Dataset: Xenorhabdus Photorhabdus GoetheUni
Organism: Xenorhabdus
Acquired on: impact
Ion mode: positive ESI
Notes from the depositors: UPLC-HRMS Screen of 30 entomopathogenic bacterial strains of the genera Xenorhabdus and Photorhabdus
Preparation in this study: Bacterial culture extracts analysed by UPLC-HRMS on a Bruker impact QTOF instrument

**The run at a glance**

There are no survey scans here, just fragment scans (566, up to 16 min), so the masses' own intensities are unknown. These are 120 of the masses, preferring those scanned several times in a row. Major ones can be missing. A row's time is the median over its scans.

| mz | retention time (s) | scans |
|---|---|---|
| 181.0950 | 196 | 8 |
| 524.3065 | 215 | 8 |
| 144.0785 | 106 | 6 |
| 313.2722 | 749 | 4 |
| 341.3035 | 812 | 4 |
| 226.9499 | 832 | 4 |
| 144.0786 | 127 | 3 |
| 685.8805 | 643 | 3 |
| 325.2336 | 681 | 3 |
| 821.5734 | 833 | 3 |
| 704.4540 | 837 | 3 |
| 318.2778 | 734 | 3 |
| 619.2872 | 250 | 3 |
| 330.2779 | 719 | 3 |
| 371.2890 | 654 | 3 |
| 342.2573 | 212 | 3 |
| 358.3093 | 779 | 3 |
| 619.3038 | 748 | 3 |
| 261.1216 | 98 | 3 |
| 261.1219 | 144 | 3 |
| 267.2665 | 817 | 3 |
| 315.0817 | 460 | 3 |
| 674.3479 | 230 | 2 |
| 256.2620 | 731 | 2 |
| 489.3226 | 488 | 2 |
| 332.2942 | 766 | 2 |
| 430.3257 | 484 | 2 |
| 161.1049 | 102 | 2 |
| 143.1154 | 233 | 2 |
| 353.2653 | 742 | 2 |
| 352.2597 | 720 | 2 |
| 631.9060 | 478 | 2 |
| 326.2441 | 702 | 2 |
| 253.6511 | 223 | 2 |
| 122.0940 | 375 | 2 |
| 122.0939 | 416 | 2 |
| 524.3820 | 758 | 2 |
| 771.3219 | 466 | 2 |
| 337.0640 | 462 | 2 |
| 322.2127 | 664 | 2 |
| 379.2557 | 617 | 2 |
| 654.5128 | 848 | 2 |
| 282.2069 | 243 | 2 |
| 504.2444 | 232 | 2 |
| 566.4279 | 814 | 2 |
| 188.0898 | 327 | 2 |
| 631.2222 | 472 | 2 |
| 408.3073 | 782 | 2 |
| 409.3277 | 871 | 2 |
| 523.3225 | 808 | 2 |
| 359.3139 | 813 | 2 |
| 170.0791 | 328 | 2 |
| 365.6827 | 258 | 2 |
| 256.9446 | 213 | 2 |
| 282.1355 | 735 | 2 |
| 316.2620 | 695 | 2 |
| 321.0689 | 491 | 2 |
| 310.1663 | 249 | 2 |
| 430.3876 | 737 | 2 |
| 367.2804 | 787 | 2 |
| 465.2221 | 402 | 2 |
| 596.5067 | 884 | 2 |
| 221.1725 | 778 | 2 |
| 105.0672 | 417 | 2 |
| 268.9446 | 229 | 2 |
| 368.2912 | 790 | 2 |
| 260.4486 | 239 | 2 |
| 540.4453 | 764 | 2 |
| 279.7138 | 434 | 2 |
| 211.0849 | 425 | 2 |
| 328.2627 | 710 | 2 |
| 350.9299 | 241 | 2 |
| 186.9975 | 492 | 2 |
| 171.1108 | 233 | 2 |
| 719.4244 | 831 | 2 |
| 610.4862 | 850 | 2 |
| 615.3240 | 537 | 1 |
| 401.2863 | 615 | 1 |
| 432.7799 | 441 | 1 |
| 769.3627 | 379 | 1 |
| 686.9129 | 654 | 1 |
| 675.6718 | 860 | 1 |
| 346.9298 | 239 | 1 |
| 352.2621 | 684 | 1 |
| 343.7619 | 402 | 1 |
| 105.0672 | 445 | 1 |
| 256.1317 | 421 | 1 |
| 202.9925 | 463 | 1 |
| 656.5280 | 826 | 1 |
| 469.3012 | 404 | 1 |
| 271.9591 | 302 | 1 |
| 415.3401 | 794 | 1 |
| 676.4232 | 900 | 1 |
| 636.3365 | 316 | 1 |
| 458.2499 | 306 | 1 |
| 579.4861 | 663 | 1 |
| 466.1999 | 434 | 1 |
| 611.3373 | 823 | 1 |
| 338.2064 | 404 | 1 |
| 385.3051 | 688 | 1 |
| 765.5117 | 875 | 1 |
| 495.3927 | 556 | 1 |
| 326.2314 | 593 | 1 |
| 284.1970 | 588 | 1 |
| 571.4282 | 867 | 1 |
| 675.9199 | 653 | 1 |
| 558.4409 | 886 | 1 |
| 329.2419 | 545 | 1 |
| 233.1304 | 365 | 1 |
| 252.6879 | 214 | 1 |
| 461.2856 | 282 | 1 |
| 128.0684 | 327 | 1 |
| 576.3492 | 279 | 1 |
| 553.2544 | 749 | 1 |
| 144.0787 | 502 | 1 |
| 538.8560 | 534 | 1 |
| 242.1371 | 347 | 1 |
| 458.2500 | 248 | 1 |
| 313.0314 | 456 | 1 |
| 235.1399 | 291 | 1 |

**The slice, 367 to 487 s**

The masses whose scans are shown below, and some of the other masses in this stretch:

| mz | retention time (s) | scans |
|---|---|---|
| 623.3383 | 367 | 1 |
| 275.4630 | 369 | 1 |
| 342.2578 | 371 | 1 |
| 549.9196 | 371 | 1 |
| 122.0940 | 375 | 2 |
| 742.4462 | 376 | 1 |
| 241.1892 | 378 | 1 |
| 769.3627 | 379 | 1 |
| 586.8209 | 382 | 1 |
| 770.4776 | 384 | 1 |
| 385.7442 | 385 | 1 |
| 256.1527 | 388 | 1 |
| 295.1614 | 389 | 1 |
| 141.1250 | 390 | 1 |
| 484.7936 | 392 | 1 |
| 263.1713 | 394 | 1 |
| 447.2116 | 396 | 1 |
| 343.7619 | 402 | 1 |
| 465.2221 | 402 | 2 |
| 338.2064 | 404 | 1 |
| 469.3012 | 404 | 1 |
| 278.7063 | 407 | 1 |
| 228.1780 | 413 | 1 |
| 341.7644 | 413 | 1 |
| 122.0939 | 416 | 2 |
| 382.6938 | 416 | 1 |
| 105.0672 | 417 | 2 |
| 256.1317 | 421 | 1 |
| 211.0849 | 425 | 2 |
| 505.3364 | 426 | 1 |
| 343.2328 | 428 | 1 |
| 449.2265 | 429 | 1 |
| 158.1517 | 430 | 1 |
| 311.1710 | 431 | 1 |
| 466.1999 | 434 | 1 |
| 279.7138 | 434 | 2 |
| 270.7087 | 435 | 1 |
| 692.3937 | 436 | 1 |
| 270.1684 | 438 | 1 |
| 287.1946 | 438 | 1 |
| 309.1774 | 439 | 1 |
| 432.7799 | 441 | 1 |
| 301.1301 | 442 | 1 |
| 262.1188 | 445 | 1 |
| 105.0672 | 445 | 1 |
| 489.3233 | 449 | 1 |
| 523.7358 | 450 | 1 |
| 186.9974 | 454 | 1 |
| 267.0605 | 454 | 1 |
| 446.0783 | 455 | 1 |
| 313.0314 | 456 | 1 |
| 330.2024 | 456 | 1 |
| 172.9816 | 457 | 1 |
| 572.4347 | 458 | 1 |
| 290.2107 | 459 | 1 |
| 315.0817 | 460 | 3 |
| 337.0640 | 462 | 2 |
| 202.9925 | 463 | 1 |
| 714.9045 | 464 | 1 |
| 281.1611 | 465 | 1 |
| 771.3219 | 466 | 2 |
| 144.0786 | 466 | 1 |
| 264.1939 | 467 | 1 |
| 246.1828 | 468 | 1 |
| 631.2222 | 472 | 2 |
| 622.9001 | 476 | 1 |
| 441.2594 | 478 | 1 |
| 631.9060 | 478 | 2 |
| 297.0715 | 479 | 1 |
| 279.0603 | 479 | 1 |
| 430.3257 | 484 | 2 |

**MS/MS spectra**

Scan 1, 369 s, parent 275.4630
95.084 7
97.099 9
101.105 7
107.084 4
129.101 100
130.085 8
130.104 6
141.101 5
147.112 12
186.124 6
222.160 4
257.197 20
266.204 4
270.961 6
No confident match or formula.

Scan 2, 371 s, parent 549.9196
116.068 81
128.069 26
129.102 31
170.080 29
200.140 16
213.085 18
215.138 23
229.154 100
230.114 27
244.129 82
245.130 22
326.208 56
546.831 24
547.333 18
Fragments with one fitting formula: 116.068 C5H10NO2+.

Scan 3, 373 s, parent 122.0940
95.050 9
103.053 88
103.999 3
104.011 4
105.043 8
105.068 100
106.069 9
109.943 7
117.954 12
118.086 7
Losses from the precursor: NH3 to 105.068.

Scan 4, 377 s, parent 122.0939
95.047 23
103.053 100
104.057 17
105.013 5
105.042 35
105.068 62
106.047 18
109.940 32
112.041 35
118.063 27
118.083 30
Losses from the precursor: NH3 to 105.068.

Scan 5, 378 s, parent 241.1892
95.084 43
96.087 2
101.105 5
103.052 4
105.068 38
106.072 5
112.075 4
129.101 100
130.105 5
Precursor ion composition C13H25N2O2+; no structure assigned.
Fragment ions: 95.084: C7H11+; 101.105: C5H13N2+; 105.068: C8H9+; 129.101: C6H13N2O+

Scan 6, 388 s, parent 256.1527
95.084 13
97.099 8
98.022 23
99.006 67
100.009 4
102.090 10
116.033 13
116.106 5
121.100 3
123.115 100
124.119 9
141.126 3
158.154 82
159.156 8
Likely formula C13H21NO4 ([M+H]+, ion C13H22NO4+).
Fragment ions: 95.084: C7H11+; 97.099: C7H13+; 98.022: C4H4NO2+; 99.006: C4H3O3+; 102.090: C5H12NO+; 116.033: C4H6NO3+; 116.106: C6H14NO+; 123.115: C9H15+; 158.154: C9H20NO+

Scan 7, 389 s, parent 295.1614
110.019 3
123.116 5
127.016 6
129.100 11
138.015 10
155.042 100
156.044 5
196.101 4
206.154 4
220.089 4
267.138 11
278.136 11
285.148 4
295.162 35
Likely formula C13H24N2O4 ([M+Na]+, ion C13H24N2NaO4+). Likely class: Carboxylic acids and derivatives.
Ranked candidates for C13H24N2O4 [M+Na]+: CC(C)CCCCCC(=O)NC(CC(N)=O)C(=O)O (in silico) (11%); Asn-C9:0, CCCCCCCCC(=O)NC(CC(N)=O)C(=O)O (in silico) (5%); not listed (84%)
Fragment ions: 123.116: C9H15+; 129.100: C6H13N2O+; 138.015: C4H5NNaO3+; 155.042: C4H8N2NaO3+; 278.136: C13H21NNaO4+; 295.162: precursor

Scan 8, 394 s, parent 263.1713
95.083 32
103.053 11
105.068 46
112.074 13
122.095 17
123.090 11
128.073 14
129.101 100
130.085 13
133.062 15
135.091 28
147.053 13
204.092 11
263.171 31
Ranked ion formulas (unconfirmed): C15H23N2O2+ 0.11.

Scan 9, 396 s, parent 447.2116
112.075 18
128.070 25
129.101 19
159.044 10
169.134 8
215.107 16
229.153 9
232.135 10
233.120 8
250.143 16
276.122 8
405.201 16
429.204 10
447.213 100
Losses from the precursor: C2H2O to 405.201. Fragments with one fitting formula: 169.134 C9H17N2O+.

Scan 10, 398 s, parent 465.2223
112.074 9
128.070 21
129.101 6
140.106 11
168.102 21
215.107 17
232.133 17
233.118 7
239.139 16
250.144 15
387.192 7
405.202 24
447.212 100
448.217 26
Losses from the precursor: H2O to 447.212, C2H4O2 to 405.202. Ranked ion formulas (unconfirmed): C23H33N2O8+ 0.29.

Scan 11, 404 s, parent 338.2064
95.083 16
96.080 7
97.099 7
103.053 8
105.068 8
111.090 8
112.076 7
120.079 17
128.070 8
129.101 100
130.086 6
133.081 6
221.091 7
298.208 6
Fragments with one fitting formula: 97.099 C7H13+. Ranked ion formulas (unconfirmed): C17H28N3O4+ 0.42.

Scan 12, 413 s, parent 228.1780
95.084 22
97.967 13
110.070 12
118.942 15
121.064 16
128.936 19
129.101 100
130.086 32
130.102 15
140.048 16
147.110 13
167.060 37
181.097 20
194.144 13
Unassigned.

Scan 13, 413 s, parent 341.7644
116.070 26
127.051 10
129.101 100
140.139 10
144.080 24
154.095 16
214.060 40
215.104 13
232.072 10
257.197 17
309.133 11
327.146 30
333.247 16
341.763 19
Fragments with one fitting formula: 116.070 C5H10NO2+.

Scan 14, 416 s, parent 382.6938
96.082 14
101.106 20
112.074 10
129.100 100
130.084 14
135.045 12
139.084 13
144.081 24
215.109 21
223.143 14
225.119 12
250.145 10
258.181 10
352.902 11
Fragments with one fitting formula: 101.106 C5H13N2+, 96.082 C6H10N+.

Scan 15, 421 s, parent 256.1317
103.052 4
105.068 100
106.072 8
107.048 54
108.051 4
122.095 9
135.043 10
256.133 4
The ion is C16H18NO2+.
Fragment ions: 103.052: C8H7+; 105.068: C8H9+; 107.048: C7H7O+; 122.095: C8H12N+; 135.043: C8H7O2+; 256.133: precursor

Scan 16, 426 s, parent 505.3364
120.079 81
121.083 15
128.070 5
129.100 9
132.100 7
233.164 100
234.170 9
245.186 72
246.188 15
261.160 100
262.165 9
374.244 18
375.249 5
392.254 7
Likely formula C27H44N4O5 ([M+H]+, ion C27H45N4O5+).
Fragment ions: 120.079: C8H10N+; 128.070: C6H10NO2+; 129.100: C6H13N2O+; 132.100: C6H14NO2+; 233.164: C14H21N2O+

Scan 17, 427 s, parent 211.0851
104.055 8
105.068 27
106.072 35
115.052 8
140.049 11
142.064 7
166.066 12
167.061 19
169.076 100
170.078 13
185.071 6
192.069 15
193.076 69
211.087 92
The ion is C13H11N2O+.

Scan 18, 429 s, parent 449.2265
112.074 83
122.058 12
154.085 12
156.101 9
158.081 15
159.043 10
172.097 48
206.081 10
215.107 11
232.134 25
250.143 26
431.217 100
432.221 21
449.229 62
Likely formula C23H32N2O7 ([M+H]+, ion C23H33N2O7+).
Ranked candidates for C23H32N2O7 [M+H]+: CCCNC1CC(=O)OC1C(O)C(=O)NC(CC(C)C)C1Cc2cccc(O)c2C(=O)O1 (13%); CC(=O)OC(C1CCCN1)C(O)C(=O)NC(CC(C)C)C1Cc2cccc(O)c2C(=O)O1 (in silico) (4%); not listed (83%)
Fragment ions: 112.074: C6H10NO+; 122.058: C7H8NO+; 154.085: C8H12NO2+; 156.101: C8H14NO2+; 158.081: C7H12NO3+; 159.043: C10H7O2+; 172.097: C8H14NO3+; 215.107: C14H15O2+; 232.134: C14H18NO2+; 250.143: C14H20NO3+; 431.217: C23H31N2O6+; 449.229: precursor

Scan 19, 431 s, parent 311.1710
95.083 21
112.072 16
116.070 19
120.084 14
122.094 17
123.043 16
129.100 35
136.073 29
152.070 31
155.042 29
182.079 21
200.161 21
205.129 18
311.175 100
Best ion formula, uncertain: C19H23N2O2+. This scan alone may not settle the call.

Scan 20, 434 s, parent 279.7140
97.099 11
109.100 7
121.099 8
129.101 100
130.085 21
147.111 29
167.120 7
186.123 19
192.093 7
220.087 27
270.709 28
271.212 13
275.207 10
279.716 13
No confident match or formula.

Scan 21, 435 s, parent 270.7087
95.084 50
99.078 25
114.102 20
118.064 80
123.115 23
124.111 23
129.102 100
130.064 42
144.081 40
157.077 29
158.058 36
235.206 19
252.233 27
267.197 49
No annotation.

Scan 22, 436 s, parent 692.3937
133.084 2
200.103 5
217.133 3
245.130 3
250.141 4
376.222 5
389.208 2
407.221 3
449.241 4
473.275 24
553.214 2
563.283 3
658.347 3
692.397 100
Likely prexenocoumacin A, CC(C)CCCC(=O)NC(CC(N)=O)C(=O)NC(CCCN=C(N)N)C(O)C(O)C(=O)NC(CC(C)C)C1Cc2cccc(O)c2C(=O)O1 or a close isomer (C33H53N7O9, [M+H]+).
Ranked candidates for C33H53N7O9 [M+H]+: prexenocoumacin A, CC(C)CCCC(=O)NC(CC(N)=O)C(=O)NC(CCCN=C(N)N)C(O)C(O)C(=O)NC(CC(C)C)C1Cc2cccc(O)c2C(=O)O1 (45%); not listed (55%)
Fragment ions: 217.133: C13H17N2O+; 245.130: C19H17+; 449.241: C20H37N2O9+; 658.347: C32H48N7O8+; 692.397: precursor

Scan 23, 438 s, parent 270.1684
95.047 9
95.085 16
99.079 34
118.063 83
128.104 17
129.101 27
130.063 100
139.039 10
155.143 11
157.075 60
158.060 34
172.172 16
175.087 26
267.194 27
Best ion formula, uncertain: C14H24NO4+. This ion alone may not settle the call.
Fragment ions: 95.047: C6H7O+; 95.085: C7H11+; 99.079: C6H11O+; 118.063: C8H8N+; 128.104: C7H14NO+; 130.063: C9H8N+; 139.039: C7H7O3+; 155.143: C10H19O+

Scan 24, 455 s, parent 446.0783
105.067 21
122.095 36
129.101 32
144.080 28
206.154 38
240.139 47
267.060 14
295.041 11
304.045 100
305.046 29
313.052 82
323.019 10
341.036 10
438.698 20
No confident match or formula.

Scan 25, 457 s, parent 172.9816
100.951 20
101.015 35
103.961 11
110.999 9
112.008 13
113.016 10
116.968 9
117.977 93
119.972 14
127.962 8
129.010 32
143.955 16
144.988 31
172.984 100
Likely formula C5H4N2OS2 ([M+H]+, ion C5H5N2OS2+).
Fragment ions: 100.951: C3HS2+; 101.015: C3H5N2S+; 103.961: C2H2NS2+; 110.999: C4H3N2S+; 113.016: C4H5N2S+; 117.977: C3H4NS2+; 127.962: C4H2NS2+; 129.010: C4H5N2OS+; 143.955: C4H2NOS2+; 144.988: C4H5N2S2+; 172.984: precursor

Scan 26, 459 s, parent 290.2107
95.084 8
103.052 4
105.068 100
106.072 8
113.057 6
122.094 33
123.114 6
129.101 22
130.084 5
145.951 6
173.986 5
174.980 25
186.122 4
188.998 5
Best ion formula, uncertain: C18H28NO2+.
Fragment ions: 95.084: C7H11+; 105.068: C8H9+; 113.057: C6H9O2+; 122.094: C8H12N+; 123.114: C9H15+; 130.084: C6H12NO2+

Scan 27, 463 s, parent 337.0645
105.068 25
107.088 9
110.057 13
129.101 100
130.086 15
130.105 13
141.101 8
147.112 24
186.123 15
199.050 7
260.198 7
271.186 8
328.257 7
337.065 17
Unknown.

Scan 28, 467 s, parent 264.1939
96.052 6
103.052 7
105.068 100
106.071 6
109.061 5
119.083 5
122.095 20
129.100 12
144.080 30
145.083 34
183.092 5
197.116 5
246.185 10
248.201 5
Likely formula C16H25NO2 ([M+H]+, ion C16H26NO2+).
Ranked candidates for C16H25NO2 [M+H]+: CCCCCC(O)CC(=O)NCCc1ccccc1 (in silico) (21%); not listed (79%)
Fragment ions: 103.052: C8H7+; 105.068: C8H9+; 119.083: C9H11+; 122.095: C8H12N+; 144.080: C10H10N+; 246.185: C16H24NO+

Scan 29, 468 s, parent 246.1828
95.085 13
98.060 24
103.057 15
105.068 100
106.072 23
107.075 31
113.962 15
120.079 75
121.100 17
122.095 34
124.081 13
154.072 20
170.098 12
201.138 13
Comes out with scan 28, and the two masses fit one molecule, C16H25NO2, as [M+H]+ there and [M+H-H2O]+ here. That would make the ion C16H24NO+.
Fragment ions: 95.085: C7H11+; 98.060: C5H8NO+; 105.068: C8H9+; 120.079: C8H10N+; 121.100: C9H13+; 122.095: C8H12N+

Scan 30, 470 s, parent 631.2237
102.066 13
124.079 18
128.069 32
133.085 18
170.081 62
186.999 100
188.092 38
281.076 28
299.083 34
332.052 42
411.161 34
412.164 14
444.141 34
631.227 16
Ranked ion formulas (unconfirmed): C32H36N2NaO10+ 0.10.

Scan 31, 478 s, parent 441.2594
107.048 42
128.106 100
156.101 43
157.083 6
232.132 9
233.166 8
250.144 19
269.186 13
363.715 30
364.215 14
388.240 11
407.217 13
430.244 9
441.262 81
Ranked ion formulas (unconfirmed): C22H37N2O7+ 0.13.

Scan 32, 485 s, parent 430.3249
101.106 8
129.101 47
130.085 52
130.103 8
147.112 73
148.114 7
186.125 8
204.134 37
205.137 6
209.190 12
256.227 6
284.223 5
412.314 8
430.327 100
Likely formula C22H43N3O5 ([M+H]+, ion C22H44N3O5+). Likely class: Polypeptides.
Ranked candidates for C22H43N3O5 [M+H]+: CCCCCCCCCCCC(O)CC(=O)NCC(=O)NC(CCCCN)C(=O)O (in silico) (22%); not listed (78%)
Fragment ions: 101.106: C5H13N2+; 129.101: C6H13N2O+; 130.085: C6H12NO2+; 147.112: C6H15N2O2+; 186.125: C13H16N+; 209.190: C14H25O+; 256.227: C15H30NO2+; 412.314: C22H42N3O4+; 430.327: precursor

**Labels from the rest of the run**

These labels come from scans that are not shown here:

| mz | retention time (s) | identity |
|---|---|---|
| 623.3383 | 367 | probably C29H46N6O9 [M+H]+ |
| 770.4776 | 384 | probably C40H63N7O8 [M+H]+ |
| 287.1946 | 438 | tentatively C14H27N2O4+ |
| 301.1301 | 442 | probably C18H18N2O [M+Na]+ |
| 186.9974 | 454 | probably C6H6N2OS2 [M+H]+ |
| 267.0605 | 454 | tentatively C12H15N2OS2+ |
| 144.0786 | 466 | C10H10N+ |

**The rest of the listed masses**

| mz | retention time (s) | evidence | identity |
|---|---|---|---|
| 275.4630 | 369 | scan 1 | unlabelled |
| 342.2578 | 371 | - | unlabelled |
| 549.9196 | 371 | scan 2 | unlabelled |
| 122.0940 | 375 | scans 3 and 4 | unlabelled |
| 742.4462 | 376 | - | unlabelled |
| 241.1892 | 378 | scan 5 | C13H25N2O2+ |
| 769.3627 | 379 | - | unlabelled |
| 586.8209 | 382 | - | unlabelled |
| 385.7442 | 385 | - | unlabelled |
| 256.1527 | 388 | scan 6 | probably C13H21NO4 [M+H]+ |
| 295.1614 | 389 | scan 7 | probably C13H24N2O4 [M+Na]+ |
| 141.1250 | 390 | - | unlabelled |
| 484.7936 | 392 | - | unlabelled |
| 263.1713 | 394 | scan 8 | unlabelled |
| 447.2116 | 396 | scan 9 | unlabelled |
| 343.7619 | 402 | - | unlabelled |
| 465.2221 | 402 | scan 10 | unlabelled |
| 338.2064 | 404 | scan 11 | unlabelled |
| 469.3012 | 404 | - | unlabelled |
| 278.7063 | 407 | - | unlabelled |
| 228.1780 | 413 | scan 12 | unlabelled |
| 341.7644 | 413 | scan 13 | unlabelled |
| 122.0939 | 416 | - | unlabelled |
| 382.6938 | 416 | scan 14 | unlabelled |
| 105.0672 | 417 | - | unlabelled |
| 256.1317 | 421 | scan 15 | C16H18NO2+ |
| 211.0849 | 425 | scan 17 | probably C13H11N2O+ |
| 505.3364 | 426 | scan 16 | probably C27H44N4O5 [M+H]+ |
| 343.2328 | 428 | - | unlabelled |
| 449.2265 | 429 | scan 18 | probably C23H32N2O7 [M+H]+ |
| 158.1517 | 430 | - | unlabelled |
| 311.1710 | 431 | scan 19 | tentatively C19H23N2O2+ |
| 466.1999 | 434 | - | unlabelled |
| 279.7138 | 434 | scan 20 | unlabelled |
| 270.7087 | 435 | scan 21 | unlabelled |
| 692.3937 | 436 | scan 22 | likely prexenocoumacin A or an isomer, C33H53N7O9 [M+H]+ |
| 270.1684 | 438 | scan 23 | tentatively C14H24NO4+ |
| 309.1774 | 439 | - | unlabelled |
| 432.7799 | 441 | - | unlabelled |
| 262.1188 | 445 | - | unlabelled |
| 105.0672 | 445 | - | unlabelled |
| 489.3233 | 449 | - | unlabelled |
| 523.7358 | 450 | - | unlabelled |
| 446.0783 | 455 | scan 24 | unlabelled |
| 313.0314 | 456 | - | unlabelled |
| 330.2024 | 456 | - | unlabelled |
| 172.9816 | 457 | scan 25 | probably C5H4N2OS2 [M+H]+ |
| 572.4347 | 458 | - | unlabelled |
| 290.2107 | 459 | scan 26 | tentatively C18H28NO2+ |
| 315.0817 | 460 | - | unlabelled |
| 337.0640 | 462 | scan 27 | unlabelled |
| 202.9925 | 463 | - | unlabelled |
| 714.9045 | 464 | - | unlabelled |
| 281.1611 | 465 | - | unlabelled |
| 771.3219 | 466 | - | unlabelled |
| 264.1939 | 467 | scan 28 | probably C16H25NO2 [M+H]+ |
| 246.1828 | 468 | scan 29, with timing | probably [M+H-H2O]+ of the molecule that gives 264.1939 (C16H25NO2) |
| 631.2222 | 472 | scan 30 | unlabelled |
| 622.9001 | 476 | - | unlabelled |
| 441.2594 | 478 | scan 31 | unlabelled |
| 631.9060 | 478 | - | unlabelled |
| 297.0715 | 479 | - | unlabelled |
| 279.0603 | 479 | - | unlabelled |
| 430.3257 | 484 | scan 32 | probably C22H43N3O5 [M+H]+ |

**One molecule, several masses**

- At 467 s, 2 masses probably come from one molecule, C16H25NO2: 264.1939 [M+H]+ and 246.1828 [M+H-H2O]+.